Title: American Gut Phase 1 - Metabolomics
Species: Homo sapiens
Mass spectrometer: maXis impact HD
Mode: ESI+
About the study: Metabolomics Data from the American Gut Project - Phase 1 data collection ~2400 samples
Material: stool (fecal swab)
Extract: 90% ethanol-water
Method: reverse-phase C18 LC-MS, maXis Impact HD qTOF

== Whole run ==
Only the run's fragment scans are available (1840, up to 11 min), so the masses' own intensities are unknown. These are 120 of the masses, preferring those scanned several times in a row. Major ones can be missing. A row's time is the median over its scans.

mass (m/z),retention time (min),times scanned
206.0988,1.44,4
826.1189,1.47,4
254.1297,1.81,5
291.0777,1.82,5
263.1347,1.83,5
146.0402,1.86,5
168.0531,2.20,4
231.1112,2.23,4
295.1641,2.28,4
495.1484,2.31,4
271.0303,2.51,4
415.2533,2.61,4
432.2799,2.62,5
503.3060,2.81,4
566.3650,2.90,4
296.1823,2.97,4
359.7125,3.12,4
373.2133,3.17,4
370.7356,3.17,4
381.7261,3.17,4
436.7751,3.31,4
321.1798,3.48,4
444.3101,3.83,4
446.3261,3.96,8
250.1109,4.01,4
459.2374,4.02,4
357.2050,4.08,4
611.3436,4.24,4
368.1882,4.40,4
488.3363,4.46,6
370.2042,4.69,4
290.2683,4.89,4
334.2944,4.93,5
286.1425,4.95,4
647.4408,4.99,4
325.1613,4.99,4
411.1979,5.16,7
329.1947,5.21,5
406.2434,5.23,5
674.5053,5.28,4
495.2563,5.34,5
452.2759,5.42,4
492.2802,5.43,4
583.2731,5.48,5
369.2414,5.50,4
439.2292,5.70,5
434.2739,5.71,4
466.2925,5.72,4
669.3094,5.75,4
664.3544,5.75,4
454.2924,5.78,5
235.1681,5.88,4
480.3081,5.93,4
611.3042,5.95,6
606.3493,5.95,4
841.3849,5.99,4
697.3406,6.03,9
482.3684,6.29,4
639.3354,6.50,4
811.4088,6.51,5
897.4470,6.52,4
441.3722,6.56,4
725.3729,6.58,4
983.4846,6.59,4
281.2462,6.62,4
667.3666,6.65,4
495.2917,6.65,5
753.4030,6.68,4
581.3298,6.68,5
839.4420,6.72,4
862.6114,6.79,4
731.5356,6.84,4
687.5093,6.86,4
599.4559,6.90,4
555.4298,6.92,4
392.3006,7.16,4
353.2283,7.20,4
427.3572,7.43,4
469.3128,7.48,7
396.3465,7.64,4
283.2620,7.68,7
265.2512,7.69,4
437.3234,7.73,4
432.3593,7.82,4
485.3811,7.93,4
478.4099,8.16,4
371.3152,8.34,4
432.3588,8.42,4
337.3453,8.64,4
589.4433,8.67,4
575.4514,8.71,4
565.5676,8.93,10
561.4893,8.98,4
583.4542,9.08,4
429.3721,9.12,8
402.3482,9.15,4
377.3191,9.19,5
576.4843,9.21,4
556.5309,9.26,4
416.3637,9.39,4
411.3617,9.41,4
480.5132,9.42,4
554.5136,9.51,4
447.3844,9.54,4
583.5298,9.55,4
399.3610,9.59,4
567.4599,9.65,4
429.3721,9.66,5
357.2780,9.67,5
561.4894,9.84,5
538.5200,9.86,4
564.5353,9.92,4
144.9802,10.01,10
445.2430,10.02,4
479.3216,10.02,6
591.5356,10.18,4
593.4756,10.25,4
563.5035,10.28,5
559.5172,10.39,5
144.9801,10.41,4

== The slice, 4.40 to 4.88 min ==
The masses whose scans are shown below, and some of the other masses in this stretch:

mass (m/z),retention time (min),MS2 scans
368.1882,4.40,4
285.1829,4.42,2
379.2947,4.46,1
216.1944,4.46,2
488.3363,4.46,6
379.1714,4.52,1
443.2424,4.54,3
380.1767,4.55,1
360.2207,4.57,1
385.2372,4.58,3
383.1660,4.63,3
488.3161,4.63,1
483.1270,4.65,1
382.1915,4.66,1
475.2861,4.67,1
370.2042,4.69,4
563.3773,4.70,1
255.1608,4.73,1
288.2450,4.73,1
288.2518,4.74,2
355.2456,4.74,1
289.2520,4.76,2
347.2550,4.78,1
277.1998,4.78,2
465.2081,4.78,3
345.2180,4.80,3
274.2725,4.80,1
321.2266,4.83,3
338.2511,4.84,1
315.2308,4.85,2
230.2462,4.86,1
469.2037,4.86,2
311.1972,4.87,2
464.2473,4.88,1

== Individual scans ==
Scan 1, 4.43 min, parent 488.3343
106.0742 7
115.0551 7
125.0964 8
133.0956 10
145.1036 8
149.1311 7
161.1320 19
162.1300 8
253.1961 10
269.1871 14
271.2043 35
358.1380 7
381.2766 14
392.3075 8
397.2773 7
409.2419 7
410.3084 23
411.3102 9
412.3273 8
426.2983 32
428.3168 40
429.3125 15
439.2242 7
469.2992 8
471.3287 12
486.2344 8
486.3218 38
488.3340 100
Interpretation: The ion is C29H46NO5+. A better scan would help confirm this.

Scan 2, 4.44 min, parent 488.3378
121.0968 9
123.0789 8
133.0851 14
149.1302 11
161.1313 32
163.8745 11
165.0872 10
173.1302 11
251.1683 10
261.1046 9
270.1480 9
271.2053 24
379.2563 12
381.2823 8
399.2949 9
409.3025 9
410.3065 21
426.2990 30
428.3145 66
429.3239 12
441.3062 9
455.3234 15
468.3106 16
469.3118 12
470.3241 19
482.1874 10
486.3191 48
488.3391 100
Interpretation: Mass differences fit H2O to 470.3241, C2H4O2 to 428.3145. Fragments with one fitting formula: 161.1313 C12H17+, 133.0851 C6H13O3+. Formula: undetermined. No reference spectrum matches.

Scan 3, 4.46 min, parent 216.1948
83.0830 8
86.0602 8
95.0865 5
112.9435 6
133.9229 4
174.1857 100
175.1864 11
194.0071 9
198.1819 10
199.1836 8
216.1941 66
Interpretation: The ion is C12H26NO2+. A better scan would help confirm this.

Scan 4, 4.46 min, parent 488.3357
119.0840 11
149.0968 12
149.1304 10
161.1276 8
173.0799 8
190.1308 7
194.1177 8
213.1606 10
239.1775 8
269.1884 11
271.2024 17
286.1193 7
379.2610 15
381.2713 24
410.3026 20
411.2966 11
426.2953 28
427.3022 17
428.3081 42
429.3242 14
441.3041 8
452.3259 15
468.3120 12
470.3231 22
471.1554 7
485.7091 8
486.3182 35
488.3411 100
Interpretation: Mass differences fit H2O to 470.3231. Fragments with one fitting formula: 119.0840 C9H11+. Formula: undetermined. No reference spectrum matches.

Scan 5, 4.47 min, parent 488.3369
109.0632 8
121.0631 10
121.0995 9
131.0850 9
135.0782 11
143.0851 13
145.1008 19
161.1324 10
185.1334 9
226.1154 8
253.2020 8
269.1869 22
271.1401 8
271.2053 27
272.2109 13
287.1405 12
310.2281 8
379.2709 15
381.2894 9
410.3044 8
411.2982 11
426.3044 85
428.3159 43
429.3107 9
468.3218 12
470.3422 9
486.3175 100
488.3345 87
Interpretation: Ion formula probably C29H46NO5+.

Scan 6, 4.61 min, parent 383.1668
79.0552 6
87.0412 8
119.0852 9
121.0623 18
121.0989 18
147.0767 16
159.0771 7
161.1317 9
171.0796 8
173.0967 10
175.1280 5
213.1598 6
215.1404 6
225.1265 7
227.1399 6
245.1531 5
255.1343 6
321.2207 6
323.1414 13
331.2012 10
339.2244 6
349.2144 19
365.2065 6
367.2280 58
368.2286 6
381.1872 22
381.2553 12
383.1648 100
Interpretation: C17H28NaO8+; most likely C17H28O8 as [M+Na]+. No structure assigned.

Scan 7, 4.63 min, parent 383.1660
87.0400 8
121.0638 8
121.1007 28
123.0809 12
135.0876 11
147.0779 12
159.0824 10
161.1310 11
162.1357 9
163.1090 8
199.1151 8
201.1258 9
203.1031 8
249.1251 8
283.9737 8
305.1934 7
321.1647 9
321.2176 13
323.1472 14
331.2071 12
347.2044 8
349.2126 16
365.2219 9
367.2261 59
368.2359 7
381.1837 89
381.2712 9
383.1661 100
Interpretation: Ion formula probably C17H28NaO8+. A better scan would help confirm this.

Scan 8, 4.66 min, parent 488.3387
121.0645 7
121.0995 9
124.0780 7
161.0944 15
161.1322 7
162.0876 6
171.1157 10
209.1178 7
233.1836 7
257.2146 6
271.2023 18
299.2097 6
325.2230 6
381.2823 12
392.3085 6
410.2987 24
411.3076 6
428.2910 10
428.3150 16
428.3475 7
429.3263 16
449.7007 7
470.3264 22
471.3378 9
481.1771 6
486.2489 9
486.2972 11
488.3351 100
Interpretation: Ion formula probably C29H46NO5+. A better scan would help confirm this.

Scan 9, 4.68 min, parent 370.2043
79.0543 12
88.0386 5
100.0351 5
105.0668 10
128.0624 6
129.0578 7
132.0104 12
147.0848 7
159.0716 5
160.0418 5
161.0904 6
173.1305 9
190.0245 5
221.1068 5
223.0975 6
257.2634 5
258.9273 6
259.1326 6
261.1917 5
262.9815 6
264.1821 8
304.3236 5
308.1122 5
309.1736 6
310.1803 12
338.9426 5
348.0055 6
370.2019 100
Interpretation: Ion formula probably C19H32NO4S+. A better scan would help confirm this.

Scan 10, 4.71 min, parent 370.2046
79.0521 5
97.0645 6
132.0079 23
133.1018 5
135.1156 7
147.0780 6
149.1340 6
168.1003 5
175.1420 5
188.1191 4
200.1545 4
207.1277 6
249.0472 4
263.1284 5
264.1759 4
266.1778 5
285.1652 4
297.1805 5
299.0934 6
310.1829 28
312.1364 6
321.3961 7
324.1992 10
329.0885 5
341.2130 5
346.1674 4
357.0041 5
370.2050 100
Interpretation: Fragments with one fitting formula: 135.1156 C10H15+, 97.0645 C6H9O+. Formula: undetermined. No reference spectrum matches.

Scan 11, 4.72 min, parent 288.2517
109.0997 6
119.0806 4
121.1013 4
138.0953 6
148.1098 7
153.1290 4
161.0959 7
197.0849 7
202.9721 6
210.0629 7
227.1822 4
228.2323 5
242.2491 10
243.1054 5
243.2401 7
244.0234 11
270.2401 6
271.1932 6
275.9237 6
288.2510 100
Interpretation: The ion is C16H34NO3+. A better scan would help confirm this.

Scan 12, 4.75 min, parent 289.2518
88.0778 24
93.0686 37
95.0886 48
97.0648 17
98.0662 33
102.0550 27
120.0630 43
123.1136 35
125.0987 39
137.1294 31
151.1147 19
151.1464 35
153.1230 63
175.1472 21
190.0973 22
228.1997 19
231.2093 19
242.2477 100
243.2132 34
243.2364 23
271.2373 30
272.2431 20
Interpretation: Ion formula probably C20H33O+.

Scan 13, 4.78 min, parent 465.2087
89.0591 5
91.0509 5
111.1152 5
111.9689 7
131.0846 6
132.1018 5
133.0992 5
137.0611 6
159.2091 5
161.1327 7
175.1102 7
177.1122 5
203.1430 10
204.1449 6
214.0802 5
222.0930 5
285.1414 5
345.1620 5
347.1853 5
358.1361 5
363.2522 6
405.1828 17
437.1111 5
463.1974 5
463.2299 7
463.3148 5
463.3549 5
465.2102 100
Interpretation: Mass differences fit C2H4O2 to 405.1828, C6H12O6 to 285.1414. Fragments with one fitting formula: 132.1018 C6H14NO2+, 131.0846 C10H11+, 111.1152 C8H15+, 89.0591 C4H9O2+. Formula: undetermined. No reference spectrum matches.

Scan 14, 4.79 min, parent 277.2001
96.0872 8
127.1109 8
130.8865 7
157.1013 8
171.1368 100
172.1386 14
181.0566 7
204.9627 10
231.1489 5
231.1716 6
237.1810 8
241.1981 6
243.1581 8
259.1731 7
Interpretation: Ion formula probably C14H29O5+. A better scan would help confirm this.
Annotated peaks:
- m/z 127.1109 C8H15O+
- m/z 171.1368 C10H19O2+
- m/z 243.1581 C13H23O4+

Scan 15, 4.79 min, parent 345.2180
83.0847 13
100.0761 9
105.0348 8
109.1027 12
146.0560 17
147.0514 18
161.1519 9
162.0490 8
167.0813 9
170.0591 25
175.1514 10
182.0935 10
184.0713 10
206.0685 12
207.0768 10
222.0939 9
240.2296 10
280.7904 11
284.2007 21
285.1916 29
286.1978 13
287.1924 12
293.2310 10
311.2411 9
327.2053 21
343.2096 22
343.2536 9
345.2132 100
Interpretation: Mass differences fit H2O to 327.2053. Fragments with one fitting formula: 161.1519 C9H21O2+, 83.0847 C6H11+. Formula: undetermined. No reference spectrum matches.

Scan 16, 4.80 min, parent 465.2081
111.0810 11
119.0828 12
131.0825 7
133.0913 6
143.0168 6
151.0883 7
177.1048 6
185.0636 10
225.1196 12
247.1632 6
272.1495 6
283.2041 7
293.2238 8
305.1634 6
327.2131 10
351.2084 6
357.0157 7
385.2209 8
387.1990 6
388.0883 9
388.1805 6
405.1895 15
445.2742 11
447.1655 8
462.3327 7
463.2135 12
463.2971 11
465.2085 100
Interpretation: Ion formula probably C22H34NaO9+. A better scan would help confirm this.

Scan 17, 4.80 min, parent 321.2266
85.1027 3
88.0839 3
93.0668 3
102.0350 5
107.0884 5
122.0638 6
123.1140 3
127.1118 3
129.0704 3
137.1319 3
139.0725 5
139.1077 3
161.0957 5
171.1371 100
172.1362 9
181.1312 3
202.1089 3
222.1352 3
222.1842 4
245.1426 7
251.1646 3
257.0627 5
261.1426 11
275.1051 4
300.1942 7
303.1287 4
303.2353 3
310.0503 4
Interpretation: Ion formula probably C16H33O6+.
Structure candidates for C16H32O6 [M+H]+, most likely first:
- 2-[2-[2-(2-hydroxyethoxy)ethoxy]ethoxy]ethyl octanoate, CCCCCCCC(=O)OCCOCCOCCOCCO (0.31)
- CCCCC(CC)C(=O)OCCOCCOCCOCCO (0.14)
- other (0.55)
Annotated peaks:
- m/z 161.0957 C11H13O+
- m/z 171.1371 C10H19O2+

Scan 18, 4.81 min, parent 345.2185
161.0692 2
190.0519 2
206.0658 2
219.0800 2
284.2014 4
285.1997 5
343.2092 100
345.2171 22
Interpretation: Ion formula probably C20H29N2O3+. A better scan would help confirm this. Some main peaks are unassigned, so the spectrum may be mixed.

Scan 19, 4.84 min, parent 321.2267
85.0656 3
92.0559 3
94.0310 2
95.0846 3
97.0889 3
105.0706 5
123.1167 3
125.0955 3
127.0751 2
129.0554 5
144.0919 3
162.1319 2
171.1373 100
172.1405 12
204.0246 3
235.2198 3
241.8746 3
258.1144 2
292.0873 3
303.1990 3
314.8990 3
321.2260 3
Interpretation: [M+H]+ of C16H32O6, probably 2-[2-[2-(2-hydroxyethoxy)ethoxy]ethoxy]ethyl octanoate, CCCCCCCC(=O)OCCOCCOCCOCCO. A better scan would help confirm this.
Structure candidates for C16H32O6 [M+H]+, most likely first:
- 2-[2-[2-(2-hydroxyethoxy)ethoxy]ethoxy]ethyl octanoate, CCCCCCCC(=O)OCCOCCOCCOCCO (0.74)
- other (0.26)
Annotated peaks:
- m/z 171.1373 C10H19O2+ from *CCOC(=O)CCCCCCC
- m/z 321.2260 C16H33O6+ precursor

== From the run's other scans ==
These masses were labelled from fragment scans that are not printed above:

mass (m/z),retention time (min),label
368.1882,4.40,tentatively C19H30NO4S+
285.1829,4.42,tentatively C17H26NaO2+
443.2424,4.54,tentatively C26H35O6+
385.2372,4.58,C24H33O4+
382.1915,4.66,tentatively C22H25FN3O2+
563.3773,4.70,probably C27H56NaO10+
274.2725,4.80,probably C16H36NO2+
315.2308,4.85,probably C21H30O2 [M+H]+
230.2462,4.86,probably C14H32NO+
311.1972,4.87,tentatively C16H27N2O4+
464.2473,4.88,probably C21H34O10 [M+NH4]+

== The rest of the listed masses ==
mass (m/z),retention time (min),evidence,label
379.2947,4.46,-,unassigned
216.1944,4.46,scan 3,probably C12H26NO2+
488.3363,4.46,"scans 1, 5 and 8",probably C29H46NO5+
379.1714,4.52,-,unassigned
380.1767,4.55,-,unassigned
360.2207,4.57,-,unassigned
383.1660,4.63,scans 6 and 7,probably C17H28O8 [M+Na]+
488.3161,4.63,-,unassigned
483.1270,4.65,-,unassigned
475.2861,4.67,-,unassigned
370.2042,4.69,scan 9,tentatively C19H32NO4S+
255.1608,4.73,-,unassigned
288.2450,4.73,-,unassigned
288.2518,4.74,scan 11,probably C16H34NO3+
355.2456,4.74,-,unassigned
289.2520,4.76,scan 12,tentatively C20H33O+
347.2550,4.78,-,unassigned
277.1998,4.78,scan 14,tentatively C14H29O5+
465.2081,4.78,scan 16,tentatively C22H34NaO9+
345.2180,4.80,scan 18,tentatively C20H29N2O3+ (the spectrum may be mixed)
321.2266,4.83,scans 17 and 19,"likely 2-[2-[2-(2-hydroxyethoxy)ethoxy]ethoxy]ethyl octanoate, C16H32O6 [M+H]+, usually a lab contaminant"
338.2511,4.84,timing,"probably [M+NH4]+ of the molecule that gives 321.2266 (C16H32O6), usually a lab contaminant"
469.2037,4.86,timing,probably [M+Na]+ of the molecule that gives 464.2473 (C21H34O10)

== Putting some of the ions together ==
- At 4.83 min, 2 masses probably come from one molecule, likely 2-[2-[2-(2-hydroxyethoxy)ethoxy]ethoxy]ethyl octanoate (C16H32O6), usually a lab contaminant: 321.2266 [M+H]+ and 338.2511 [M+NH4]+.
- At 4.88 min, 2 masses probably come from one molecule, C21H34O10: 464.2473 [M+NH4]+ and 469.2037 [M+Na]+.